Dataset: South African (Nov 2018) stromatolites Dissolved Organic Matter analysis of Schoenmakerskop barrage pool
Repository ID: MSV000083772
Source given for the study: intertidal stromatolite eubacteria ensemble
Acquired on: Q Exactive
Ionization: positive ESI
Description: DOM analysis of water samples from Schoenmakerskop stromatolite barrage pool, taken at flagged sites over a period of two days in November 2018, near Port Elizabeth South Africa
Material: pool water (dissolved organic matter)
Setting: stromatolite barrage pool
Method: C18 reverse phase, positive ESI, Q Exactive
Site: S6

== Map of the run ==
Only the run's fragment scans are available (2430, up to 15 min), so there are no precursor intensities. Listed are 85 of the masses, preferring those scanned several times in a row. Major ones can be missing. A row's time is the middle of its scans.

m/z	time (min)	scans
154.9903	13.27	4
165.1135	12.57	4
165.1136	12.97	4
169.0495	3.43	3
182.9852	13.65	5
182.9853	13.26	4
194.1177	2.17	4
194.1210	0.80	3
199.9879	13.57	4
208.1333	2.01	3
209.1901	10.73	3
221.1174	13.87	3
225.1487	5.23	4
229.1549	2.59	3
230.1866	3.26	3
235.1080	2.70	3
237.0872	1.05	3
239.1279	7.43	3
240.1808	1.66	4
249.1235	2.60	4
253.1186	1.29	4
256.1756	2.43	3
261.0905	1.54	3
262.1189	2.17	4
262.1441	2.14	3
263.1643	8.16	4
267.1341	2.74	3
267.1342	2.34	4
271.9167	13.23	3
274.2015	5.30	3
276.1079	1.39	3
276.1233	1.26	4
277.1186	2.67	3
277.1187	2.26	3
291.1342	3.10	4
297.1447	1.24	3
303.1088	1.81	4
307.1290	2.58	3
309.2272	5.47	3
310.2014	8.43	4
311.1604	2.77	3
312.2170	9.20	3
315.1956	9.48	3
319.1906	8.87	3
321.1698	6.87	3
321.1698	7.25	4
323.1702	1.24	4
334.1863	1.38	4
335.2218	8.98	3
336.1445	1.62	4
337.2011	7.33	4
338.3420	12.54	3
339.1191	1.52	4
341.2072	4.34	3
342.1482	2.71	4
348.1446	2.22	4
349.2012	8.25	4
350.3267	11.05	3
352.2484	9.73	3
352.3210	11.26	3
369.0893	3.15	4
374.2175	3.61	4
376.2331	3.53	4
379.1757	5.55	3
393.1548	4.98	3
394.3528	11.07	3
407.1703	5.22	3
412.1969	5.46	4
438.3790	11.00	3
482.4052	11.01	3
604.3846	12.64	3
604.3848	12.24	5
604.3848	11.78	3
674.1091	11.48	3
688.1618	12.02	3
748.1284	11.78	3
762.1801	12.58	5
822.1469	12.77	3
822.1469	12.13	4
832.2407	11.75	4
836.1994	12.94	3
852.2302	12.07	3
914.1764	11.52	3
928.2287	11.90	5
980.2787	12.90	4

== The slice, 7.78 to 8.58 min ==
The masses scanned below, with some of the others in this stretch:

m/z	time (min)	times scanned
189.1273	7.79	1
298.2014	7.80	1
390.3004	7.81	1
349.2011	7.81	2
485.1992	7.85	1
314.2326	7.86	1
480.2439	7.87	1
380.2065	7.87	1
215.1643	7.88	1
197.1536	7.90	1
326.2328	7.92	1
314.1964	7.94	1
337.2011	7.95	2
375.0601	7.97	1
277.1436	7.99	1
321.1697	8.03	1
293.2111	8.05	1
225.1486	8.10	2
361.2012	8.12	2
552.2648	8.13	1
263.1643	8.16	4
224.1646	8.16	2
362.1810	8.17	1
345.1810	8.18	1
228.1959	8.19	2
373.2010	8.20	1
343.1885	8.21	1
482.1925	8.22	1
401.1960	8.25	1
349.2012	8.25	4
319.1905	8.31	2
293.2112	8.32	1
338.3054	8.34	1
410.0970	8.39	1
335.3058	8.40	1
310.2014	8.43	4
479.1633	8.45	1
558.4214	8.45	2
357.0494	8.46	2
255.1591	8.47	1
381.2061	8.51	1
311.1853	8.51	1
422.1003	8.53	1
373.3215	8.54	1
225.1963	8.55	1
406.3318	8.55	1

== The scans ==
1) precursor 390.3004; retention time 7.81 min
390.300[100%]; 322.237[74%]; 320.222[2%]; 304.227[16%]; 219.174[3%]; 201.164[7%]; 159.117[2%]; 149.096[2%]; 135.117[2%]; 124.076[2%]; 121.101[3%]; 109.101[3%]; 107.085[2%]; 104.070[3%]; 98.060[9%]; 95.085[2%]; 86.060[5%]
Ion C24H40NO3+, likely [M+H]+ of C24H39NO3; structure open.
Peak formulas, by exact mass:
- m/z 86.060 C4H8NO+
- m/z 98.060 C5H8NO+
- m/z 201.164 C15H21+
- m/z 304.227 C19H30NO2+ (loss of C5H10O)
- m/z 322.237 C19H32NO3+ (loss of C5H8)
- m/z 390.300 C24H40NO3+ (precursor)

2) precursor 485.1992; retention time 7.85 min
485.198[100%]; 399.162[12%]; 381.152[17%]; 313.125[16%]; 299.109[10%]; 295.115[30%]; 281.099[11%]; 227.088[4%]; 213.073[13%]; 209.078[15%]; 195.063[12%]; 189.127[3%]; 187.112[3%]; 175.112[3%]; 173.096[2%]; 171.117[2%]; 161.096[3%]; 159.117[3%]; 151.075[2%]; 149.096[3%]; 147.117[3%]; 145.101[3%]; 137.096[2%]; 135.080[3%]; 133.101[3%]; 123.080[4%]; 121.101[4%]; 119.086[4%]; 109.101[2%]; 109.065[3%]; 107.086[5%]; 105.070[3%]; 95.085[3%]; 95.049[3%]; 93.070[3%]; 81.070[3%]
Ion C21H34NaO11+, likely [M+Na]+ of C21H34O11; structure open. Likely class: Carboxylic acids and derivatives.
Peak formulas, by exact mass:
- m/z 81.070 C6H9+
- m/z 93.070 C7H9+
- m/z 95.049 C6H7O+
- m/z 95.085 C7H11+
- m/z 105.070 C8H9+
- m/z 107.086 C8H11+
- m/z 109.065 C7H9O+
- m/z 109.101 C8H13+
- m/z 119.086 C9H11+
- m/z 133.101 C10H13+
- m/z 135.080 C9H11O+
- m/z 137.096 C9H13O+
- m/z 145.101 C11H13+
- m/z 147.117 C11H15+
- m/z 149.096 C10H13O+
- m/z 151.075 C9H11O2+
- m/z 159.117 C12H15+
- m/z 161.096 C11H13O+
- m/z 171.117 C13H15+
- m/z 173.096 C12H13O+
- m/z 175.112 C12H15O+
- m/z 187.112 C13H15O+
- m/z 189.127 C13H17O+
- m/z 195.063 C8H12NaO4+
- m/z 209.078 C9H14NaO4+
- m/z 213.073 C8H14NaO5+
- m/z 227.088 C9H16NaO5+
- m/z 281.099 C12H18NaO6+
- m/z 295.115 C13H20NaO6+
- m/z 299.109 C12H20NaO7+
- m/z 313.125 C13H22NaO7+
- m/z 381.152 C17H26NaO8+
- m/z 399.162 C17H28NaO9+ (loss of C4H6O2)
- m/z 485.198 C21H34NaO11+ (precursor)
Possible structures for C21H34O11 [M+Na]+ (probability):
- 0.20 COC(=O)CC(C)OC(=O)CC(C)OC(=O)CC(C)OC(=O)CC(C)OC(=O)CC(C)O (in silico)
- 0.80 not listed

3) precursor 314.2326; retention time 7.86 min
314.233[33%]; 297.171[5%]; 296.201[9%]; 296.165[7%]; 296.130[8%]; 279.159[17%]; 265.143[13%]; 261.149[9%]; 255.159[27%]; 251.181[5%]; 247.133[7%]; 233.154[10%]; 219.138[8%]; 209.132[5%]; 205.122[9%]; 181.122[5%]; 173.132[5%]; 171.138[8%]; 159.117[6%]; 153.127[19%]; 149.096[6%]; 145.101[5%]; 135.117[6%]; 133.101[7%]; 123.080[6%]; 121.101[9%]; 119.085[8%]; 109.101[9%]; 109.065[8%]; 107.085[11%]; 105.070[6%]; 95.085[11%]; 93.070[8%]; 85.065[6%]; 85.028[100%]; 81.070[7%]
The ion is C17H32NO4+. Likely class: Fatty Acyls.
Peak formulas, by exact mass:
- m/z 81.070 C6H9+
- m/z 85.028 C4H5O2+
- m/z 85.065 C5H9O+
- m/z 93.070 C7H9+
- m/z 95.085 C7H11+
- m/z 105.070 C8H9+
- m/z 107.085 C8H11+
- m/z 109.065 C7H9O+
- m/z 109.101 C8H13+
- m/z 119.085 C9H11+
- m/z 133.101 C10H13+
- m/z 135.117 C10H15+
- m/z 145.101 C11H13+
- m/z 149.096 C10H13O+
- m/z 153.127 C10H17O+
- m/z 159.117 C12H15+
- m/z 171.138 C10H19O2+
- m/z 181.122 C11H17O2+
- m/z 219.138 C14H19O2+
- m/z 233.154 C15H21O2+
- m/z 255.159 C14H23O4+ (loss of C3H9N)
- m/z 314.233 C17H32NO4+ (precursor)

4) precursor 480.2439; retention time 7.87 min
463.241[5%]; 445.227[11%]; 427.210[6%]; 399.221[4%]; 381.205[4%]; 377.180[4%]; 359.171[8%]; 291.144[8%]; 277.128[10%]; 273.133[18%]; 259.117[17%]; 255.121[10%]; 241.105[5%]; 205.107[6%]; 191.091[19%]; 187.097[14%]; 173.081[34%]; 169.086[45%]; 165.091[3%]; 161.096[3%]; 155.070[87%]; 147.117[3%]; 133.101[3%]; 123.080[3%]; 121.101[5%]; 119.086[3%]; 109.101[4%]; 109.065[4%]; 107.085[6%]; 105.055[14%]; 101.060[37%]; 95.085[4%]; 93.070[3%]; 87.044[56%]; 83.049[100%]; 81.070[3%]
Comes out with scan 2, and the two masses fit one molecule, C21H34O11, as [M+Na]+ there and [M+NH4]+ here. That would make the ion C21H38NO11+.
Peak formulas, by exact mass:
- m/z 83.049 C5H7O+
- m/z 87.044 C4H7O2+
- m/z 95.085 C7H11+
- m/z 101.060 C5H9O2+
- m/z 105.055 C4H9O3+
- m/z 107.085 C8H11+
- m/z 109.101 C8H13+
- m/z 155.070 C8H11O3+
- m/z 169.086 C9H13O3+
- m/z 173.081 C8H13O4+
- m/z 187.097 C9H15O4+
- m/z 191.091 C8H15O5+
- m/z 205.107 C9H17O5+
- m/z 259.117 C12H19O6+
- m/z 273.133 C13H21O6+
- m/z 277.128 C12H21O7+
- m/z 291.144 C13H23O7+
- m/z 359.171 C17H27O8+
- m/z 377.180 C17H29O9+

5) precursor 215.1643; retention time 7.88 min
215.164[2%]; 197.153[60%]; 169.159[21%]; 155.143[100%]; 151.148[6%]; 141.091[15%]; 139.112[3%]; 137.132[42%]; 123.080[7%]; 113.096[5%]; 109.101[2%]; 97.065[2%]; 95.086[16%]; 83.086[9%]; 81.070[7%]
Ion C12H23O3+, likely [M+H]+ of C12H22O3; structure open.
Peak formulas, by exact mass:
- m/z 81.070 C6H9+
- m/z 83.086 C6H11+
- m/z 95.086 C7H11+
- m/z 113.096 C7H13O+
- m/z 137.132 C10H17+ (loss of C2H6O3)
- m/z 141.091 C8H13O2+ (loss of C4H10O)
- m/z 151.148 C11H19+ (loss of CH2O2 + H2O)
- m/z 155.143 C10H19O+ (loss of C2H4O2)
- m/z 169.159 C11H21O+ (loss of CH2O2)
- m/z 197.153 C12H21O2+ (loss of H2O)
- m/z 215.164 C12H23O3+ (precursor)

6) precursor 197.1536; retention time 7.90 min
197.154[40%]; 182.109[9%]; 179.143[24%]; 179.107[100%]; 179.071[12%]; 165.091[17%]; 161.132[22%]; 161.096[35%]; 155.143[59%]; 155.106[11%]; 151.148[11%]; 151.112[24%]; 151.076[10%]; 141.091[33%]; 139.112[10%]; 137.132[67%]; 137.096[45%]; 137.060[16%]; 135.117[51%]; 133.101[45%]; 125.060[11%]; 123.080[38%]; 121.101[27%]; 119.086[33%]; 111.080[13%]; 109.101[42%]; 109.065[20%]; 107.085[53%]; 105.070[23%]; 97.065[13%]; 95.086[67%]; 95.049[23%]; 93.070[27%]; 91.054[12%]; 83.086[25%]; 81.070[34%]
The ion is C12H21O2+. This ion alone may not settle the call.
Peak formulas, by exact mass:
- m/z 81.070 C6H9+
- m/z 83.086 C6H11+
- m/z 91.054 C7H7+
- m/z 93.070 C7H9+
- m/z 95.049 C6H7O+
- m/z 95.086 C7H11+
- m/z 97.065 C6H9O+
- m/z 105.070 C8H9+
- m/z 107.085 C8H11+ (loss of C4H10O2)
- m/z 109.065 C7H9O+ (loss of C5H12O)
- m/z 109.101 C8H13+ (loss of C4H8O2)
- m/z 111.080 C7H11O+ (loss of C5H10O)
- m/z 119.086 C9H11+
- m/z 125.060 C7H9O2+ (loss of C5H12)
- m/z 133.101 C10H13+
- m/z 135.117 C10H15+ (loss of C2H6O2)
- m/z 137.096 C9H13O+ (loss of C3H8O)
- m/z 137.132 C10H17+ (loss of C2H4O2)
- m/z 139.112 C9H15O+ (loss of C3H6O)
- m/z 141.091 C8H13O2+ (loss of C4H8)
- m/z 151.112 C10H15O+ (loss of C2H6O)
- m/z 151.148 C11H19+ (loss of CH2O2)
- m/z 155.106 C9H15O2+ (loss of C3H6)
- m/z 155.143 C10H19O+ (loss of C2H2O)
- m/z 161.132 C12H17+ (loss of 2 H2O)
- m/z 179.143 C12H19O+ (loss of H2O)
- m/z 197.154 C12H21O2+ (precursor)

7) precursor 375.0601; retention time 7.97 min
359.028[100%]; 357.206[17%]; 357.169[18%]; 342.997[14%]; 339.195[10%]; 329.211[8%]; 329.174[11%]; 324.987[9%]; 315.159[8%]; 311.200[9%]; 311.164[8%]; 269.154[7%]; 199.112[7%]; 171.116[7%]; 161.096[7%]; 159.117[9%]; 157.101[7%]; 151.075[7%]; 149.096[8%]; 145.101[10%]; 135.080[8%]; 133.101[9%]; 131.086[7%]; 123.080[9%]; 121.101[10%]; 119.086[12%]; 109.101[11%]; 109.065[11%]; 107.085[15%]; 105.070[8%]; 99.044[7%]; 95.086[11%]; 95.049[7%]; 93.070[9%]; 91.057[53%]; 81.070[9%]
By mass alone: 171.116 C13H15+, 159.117 C12H15+, 157.101 C12H13+, 151.075 C9H11O2+, 149.096 C10H13O+, 145.101 C11H13+, 135.080 C9H11O+, 133.101 C10H13+, 131.086 C10H11+, 119.086 C9H11+, 109.101 C8H13+, 109.065 C7H9O+, 107.085 C8H11+, 105.070 C8H9+, 99.044 C5H7O2+, 95.086 C7H11+, 95.049 C6H7O+, 93.070 C7H9+, 81.070 C6H9+. Formula: undetermined. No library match.

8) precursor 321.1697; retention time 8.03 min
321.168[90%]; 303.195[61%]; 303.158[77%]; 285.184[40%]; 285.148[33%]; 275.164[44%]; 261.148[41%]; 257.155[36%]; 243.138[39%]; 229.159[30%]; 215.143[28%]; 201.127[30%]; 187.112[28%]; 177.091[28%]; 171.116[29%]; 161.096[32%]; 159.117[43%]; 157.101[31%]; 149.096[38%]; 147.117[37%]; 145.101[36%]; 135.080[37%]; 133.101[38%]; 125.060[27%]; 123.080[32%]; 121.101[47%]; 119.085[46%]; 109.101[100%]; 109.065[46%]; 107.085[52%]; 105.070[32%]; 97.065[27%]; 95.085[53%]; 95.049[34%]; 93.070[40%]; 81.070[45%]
Ion C18H25O5+, likely [M+H]+ of C18H24O5; structure open.
Peak formulas, by exact mass:
- m/z 81.070 C6H9+
- m/z 93.070 C7H9+
- m/z 95.049 C6H7O+
- m/z 95.085 C7H11+
- m/z 97.065 C6H9O+
- m/z 105.070 C8H9+
- m/z 107.085 C8H11+
- m/z 109.065 C7H9O+
- m/z 109.101 C8H13+
- m/z 119.085 C9H11+
- m/z 125.060 C7H9O2+
- m/z 133.101 C10H13+
- m/z 135.080 C9H11O+
- m/z 145.101 C11H13+
- m/z 147.117 C11H15+
- m/z 149.096 C10H13O+
- m/z 157.101 C12H13+
- m/z 159.117 C12H15+
- m/z 161.096 C11H13O+
- m/z 171.116 C13H15+
- m/z 177.091 C11H13O2+
- m/z 187.112 C13H15O+
- m/z 201.127 C14H17O+
- m/z 215.143 C15H19O+
- m/z 229.159 C16H21O+ (loss of C2H4O4)
- m/z 243.138 C16H19O2+ (loss of C2H6O3)
- m/z 261.148 C16H21O3+ (loss of C2H4O2)
- m/z 275.164 C17H23O3+ (loss of CH2O2)
- m/z 285.148 C18H21O3+ (loss of 2 H2O)
- m/z 303.158 C18H23O4+ (loss of H2O)
- m/z 321.168 C18H25O5+ (precursor)

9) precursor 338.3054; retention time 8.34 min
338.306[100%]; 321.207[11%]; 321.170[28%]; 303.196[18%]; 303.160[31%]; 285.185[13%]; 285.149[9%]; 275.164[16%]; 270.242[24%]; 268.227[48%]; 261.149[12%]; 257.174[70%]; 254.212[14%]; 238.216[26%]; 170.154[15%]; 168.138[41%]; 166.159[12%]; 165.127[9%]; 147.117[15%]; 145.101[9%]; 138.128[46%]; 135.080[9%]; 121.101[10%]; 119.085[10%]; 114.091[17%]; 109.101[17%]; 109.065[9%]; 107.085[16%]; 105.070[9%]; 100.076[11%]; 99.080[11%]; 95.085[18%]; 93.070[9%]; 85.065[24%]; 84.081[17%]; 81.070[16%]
The ion is C21H40NO2+.
Peak formulas, by exact mass:
- m/z 81.070 C6H9+
- m/z 84.081 C5H10N+
- m/z 85.065 C5H9O+
- m/z 93.070 C7H9+
- m/z 95.085 C7H11+
- m/z 99.080 C6H11O+
- m/z 100.076 C5H10NO+
- m/z 105.070 C8H9+
- m/z 107.085 C8H11+
- m/z 109.065 C7H9O+
- m/z 109.101 C8H13+
- m/z 114.091 C6H12NO+
- m/z 119.085 C9H11+
- m/z 135.080 C9H11O+
- m/z 138.128 C9H16N+
- m/z 145.101 C11H13+
- m/z 147.117 C11H15+
- m/z 165.127 C11H17O+
- m/z 166.159 C11H20N+
- m/z 168.138 C10H18NO+
- m/z 170.154 C10H20NO+
- m/z 238.216 C15H28NO+
- m/z 254.212 C15H28NO2+ (loss of C6H12)
- m/z 268.227 C16H30NO2+ (loss of C5H10)
- m/z 270.242 C16H32NO2+ (loss of C5H8)
- m/z 338.306 C21H40NO2+ (precursor)

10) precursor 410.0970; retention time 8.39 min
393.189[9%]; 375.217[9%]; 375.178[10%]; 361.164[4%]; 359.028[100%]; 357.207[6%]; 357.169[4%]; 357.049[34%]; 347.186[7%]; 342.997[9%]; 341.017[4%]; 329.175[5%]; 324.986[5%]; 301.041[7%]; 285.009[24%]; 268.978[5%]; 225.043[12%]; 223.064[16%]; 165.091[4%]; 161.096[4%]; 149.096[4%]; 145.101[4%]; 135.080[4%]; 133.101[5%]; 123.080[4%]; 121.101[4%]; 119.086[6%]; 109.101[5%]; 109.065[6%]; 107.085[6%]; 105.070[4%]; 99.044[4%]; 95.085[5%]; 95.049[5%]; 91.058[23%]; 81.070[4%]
By mass alone: 133.101 C10H13+, 119.086 C9H11+, 109.101 C8H13+, 109.065 C7H9O+, 107.085 C8H11+, 95.085 C7H11+. Formula: undetermined. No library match.

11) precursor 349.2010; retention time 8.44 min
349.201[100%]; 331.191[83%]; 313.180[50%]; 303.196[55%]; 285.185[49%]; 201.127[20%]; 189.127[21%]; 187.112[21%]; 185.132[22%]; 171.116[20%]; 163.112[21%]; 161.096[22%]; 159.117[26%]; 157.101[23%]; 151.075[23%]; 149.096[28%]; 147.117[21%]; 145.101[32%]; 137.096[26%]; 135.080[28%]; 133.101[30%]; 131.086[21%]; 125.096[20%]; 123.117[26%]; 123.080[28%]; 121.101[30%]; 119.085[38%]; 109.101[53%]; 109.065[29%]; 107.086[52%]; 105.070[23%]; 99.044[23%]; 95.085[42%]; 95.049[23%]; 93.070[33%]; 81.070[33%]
Ion C20H29O5+, likely [M+H]+ of C20H28O5; structure open.
Peak formulas, by exact mass:
- m/z 81.070 C6H9+
- m/z 93.070 C7H9+
- m/z 95.049 C6H7O+
- m/z 95.085 C7H11+
- m/z 99.044 C5H7O2+
- m/z 105.070 C8H9+
- m/z 107.086 C8H11+
- m/z 109.065 C7H9O+
- m/z 109.101 C8H13+
- m/z 119.085 C9H11+
- m/z 123.117 C9H15+
- m/z 125.096 C8H13O+
- m/z 131.086 C10H11+
- m/z 133.101 C10H13+
- m/z 135.080 C9H11O+
- m/z 137.096 C9H13O+
- m/z 145.101 C11H13+
- m/z 147.117 C11H15+
- m/z 149.096 C10H13O+
- m/z 151.075 C9H11O2+
- m/z 157.101 C12H13+
- m/z 159.117 C12H15+
- m/z 161.096 C11H13O+
- m/z 163.112 C11H15O+
- m/z 171.116 C13H15+
- m/z 185.132 C14H17+
- m/z 187.112 C13H15O+
- m/z 189.127 C13H17O+
- m/z 201.127 C14H17O+
- m/z 285.185 C19H25O2+ (loss of CH2O2 + H2O)
- m/z 303.196 C19H27O3+ (loss of CH2O2)
- m/z 313.180 C20H25O3+ (loss of 2 H2O)
- m/z 349.201 C20H29O5+ (precursor)

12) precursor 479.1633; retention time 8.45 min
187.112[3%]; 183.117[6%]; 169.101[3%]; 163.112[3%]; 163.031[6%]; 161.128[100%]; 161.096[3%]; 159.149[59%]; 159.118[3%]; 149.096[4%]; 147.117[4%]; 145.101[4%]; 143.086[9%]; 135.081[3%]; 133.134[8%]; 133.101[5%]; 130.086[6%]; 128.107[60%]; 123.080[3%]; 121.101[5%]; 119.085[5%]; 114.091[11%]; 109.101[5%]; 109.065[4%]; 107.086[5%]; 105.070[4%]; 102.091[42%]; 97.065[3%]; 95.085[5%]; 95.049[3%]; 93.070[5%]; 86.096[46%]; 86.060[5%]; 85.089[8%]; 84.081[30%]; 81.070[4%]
By mass alone: 161.128 C7H17N2O2+, 159.149 C8H19N2O+, 143.086 C11H11+, 133.134 C6H17N2O+, 130.086 C6H12NO2+, 128.107 C7H14NO+, 119.085 C9H11+, 114.091 C6H12NO+, 109.101 C8H13+, 107.086 C8H11+, 102.091 C5H12NO+, 95.085 C7H11+, 86.096 C5H12N+, 84.081 C5H10N+. Possible markers: 86.096 (leucine or isoleucine immonium), 84.081 (lysine or pipecolate immonium). Tentative formulas, best first: C26H27N2O5S+ 0.42. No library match.

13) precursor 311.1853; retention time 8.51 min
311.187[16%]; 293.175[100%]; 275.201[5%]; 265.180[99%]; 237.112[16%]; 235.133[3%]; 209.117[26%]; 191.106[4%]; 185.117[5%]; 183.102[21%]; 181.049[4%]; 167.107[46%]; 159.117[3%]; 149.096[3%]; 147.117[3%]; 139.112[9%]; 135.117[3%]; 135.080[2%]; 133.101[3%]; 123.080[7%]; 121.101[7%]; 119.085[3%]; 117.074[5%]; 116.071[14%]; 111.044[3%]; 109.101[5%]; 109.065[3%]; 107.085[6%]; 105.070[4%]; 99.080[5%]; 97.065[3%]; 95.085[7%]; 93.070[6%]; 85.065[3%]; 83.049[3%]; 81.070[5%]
The ion is C17H27O5+. This scan alone may not settle the call.
Peak formulas, by exact mass:
- m/z 81.070 C6H9+
- m/z 93.070 C7H9+
- m/z 95.085 C7H11+
- m/z 99.080 C6H11O+
- m/z 105.070 C8H9+
- m/z 107.085 C8H11+
- m/z 109.101 C8H13+
- m/z 139.112 C9H15O+
- m/z 167.107 C10H15O2+
- m/z 181.049 C9H9O4+
- m/z 183.102 C10H15O3+
- m/z 185.117 C10H17O3+
- m/z 209.117 C12H17O3+
- m/z 237.112 C13H17O4+ (loss of C4H10O)
- m/z 265.180 C16H25O3+ (loss of CH2O2)
- m/z 293.175 C17H25O4+ (loss of H2O)
- m/z 311.187 C17H27O5+ (precursor)

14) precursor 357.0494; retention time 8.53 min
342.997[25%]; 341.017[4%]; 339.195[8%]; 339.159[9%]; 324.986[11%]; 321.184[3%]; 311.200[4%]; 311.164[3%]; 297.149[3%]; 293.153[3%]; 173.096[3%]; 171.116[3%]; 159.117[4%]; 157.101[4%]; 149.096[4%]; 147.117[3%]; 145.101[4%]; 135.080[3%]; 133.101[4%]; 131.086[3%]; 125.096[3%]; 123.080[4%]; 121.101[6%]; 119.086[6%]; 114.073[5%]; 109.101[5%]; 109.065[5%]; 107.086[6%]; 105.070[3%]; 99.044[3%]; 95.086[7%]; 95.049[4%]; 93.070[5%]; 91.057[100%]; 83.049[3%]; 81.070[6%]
By mass alone: 119.086 C9H11+, 109.101 C8H13+, 109.065 C7H9O+, 107.086 C8H11+, 95.086 C7H11+, 81.070 C6H9+. Tentative formulas, best first: C15H18ClN2O2S2+ 0.11. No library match.

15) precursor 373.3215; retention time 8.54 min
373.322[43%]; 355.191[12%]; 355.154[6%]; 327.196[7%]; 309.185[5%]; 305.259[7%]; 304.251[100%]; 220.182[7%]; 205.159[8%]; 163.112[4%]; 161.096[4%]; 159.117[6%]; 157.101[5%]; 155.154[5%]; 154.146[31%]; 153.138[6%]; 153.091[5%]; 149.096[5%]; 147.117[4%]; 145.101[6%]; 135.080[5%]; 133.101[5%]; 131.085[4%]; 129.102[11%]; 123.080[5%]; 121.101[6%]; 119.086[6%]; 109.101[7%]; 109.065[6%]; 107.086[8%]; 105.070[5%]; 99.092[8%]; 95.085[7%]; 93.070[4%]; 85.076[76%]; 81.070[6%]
Tentative formulas, best first: C24H41N2O+ 0.60. Top candidate: [M+H]+ of C24H40N2O. If C24H41N2O+: assigned ions: 305.259 C19H33N2O+, 205.159 C14H21O+, 163.112 C11H15O+, 161.096 C11H13O+, 159.117 C12H15+, 157.101 C12H13+, 155.154 C9H19N2+, 153.138 C9H17N2+, 149.096 C10H13O+, 147.117 C11H15+, 145.101 C11H13+, 135.080 C9H11O+, 133.101 C10H13+, 131.085 C10H11+, 129.102 C6H13N2O+, 119.086 C9H11+, 109.101 C8H13+, 109.065 C7H9O+, 107.086 C8H11+, 105.070 C8H9+, 99.092 C5H11N2+, 95.085 C7H11+, 93.070 C7H9+, 85.076 C4H9N2+, 81.070 C6H9+. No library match.

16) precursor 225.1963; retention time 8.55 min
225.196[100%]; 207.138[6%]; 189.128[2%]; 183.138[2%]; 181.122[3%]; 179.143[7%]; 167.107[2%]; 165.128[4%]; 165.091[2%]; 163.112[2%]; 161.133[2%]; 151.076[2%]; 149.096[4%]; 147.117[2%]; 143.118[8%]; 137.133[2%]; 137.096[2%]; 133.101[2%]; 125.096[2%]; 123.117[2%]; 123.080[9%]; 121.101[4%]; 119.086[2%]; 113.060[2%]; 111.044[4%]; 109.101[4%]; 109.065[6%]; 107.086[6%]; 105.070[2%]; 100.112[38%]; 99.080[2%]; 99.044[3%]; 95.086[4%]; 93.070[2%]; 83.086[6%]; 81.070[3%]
[M+H]+ of C13H24N2O; best candidate, uncertain: Dicyclohexylurea, O=C(NC1CCCCC1)NC1CCCCC1.
Peak formulas, by exact mass:
- m/z 81.070 C6H9+
- m/z 83.086 C6H11+
- m/z 93.070 C7H9+
- m/z 95.086 C7H11+
- m/z 99.080 C6H11O+
- m/z 100.112 C6H14N+
- m/z 105.070 C8H9+
- m/z 107.086 C8H11+
- m/z 109.065 C7H9O+
- m/z 109.101 C8H13+
- m/z 119.086 C9H11+
- m/z 123.117 C9H15+
- m/z 125.096 C8H13O+
- m/z 133.101 C10H13+
- m/z 137.096 C9H13O+ (loss of C4H12N2)
- m/z 137.133 C10H17+ (loss of C3H8N2O)
- m/z 143.118 C7H15N2O+ (loss of C6H10)
- m/z 147.117 C11H15+
- m/z 161.133 C12H17+
- m/z 165.128 C11H17O+ (loss of C2H8N2)
- m/z 179.143 C12H19O+ (loss of CH6N2)
- m/z 225.196 C13H25N2O+ (precursor)
Possible structures for C13H24N2O [M+H]+ (probability):
- 0.69 Dicyclohexylurea, O=C(NC1CCCCC1)NC1CCCCC1
- 0.31 not listed

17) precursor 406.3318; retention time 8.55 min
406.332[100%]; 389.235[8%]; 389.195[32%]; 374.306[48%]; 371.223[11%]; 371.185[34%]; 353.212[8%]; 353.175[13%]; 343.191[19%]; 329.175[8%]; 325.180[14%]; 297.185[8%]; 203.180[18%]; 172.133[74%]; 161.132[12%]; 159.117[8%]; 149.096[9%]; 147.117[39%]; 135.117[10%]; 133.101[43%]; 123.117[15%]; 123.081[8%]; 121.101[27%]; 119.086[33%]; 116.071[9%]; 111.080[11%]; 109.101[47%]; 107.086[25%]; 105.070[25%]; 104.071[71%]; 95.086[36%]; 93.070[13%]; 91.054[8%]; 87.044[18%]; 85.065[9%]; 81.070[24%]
Ion C25H44NO3+, likely [M+H]+ of C25H43NO3; structure open.
Peak formulas, by exact mass:
- m/z 81.070 C6H9+
- m/z 85.065 C5H9O+
- m/z 87.044 C4H7O2+
- m/z 91.054 C7H7+
- m/z 93.070 C7H9+
- m/z 95.086 C7H11+
- m/z 104.071 C4H10NO2+
- m/z 105.070 C8H9+
- m/z 107.086 C8H11+
- m/z 109.101 C8H13+
- m/z 111.080 C7H11O+
- m/z 116.071 C5H10NO2+
- m/z 119.086 C9H11+
- m/z 123.117 C9H15+
- m/z 133.101 C10H13+
- m/z 135.117 C10H15+
- m/z 147.117 C11H15+
- m/z 149.096 C10H13O+
- m/z 159.117 C12H15+
- m/z 161.132 C12H17+
- m/z 172.133 C9H18NO2+
- m/z 203.180 C15H23+
- m/z 374.306 C24H40NO2+ (loss of CH4O)
- m/z 406.332 C25H44NO3+ (precursor)

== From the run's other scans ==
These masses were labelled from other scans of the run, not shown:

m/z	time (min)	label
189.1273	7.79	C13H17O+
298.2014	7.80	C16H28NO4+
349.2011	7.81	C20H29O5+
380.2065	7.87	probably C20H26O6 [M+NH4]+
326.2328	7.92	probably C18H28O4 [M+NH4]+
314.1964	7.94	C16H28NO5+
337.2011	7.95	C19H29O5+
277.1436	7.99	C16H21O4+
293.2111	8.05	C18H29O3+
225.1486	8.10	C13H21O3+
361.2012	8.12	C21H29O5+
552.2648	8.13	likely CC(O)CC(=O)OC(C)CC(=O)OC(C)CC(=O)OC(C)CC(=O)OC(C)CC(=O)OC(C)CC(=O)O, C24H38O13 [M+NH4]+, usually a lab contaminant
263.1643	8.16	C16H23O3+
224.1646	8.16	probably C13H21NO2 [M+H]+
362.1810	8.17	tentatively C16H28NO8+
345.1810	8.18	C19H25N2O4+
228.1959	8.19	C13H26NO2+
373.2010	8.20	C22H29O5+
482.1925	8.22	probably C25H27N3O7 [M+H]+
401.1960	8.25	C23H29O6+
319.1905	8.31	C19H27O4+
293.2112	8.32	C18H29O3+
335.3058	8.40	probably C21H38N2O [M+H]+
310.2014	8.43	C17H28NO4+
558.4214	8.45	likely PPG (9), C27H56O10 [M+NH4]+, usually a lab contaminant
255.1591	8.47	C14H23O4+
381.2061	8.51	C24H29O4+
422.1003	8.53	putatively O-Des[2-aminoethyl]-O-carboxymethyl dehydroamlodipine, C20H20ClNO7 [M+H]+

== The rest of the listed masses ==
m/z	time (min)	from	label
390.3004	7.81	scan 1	probably C24H39NO3 [M+H]+
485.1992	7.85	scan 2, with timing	probably [M+Na]+ of the molecule that gives 480.2439 (C21H34O11)
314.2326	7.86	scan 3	C17H32NO4+
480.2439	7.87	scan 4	probably C21H34O11 [M+NH4]+
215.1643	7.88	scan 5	probably C12H22O3 [M+H]+
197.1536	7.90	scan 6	probably C12H21O2+
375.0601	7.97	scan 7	no label
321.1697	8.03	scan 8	probably C18H24O5 [M+H]+
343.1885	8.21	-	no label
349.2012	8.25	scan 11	probably C20H28O5 [M+H]+
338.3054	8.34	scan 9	C21H40NO2+
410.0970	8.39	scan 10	no label
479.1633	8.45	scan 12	no label
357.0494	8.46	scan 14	no label
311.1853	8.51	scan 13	probably C17H27O5+
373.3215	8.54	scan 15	no label
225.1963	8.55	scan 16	tentatively Dicyclohexylurea, C13H24N2O [M+H]+, usually a lab contaminant
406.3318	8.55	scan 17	probably C25H43NO3 [M+H]+

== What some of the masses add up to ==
- At 7.87 min, 2 masses probably come from one molecule, C21H34O11: 480.2439 [M+NH4]+ and 485.1992 [M+Na]+.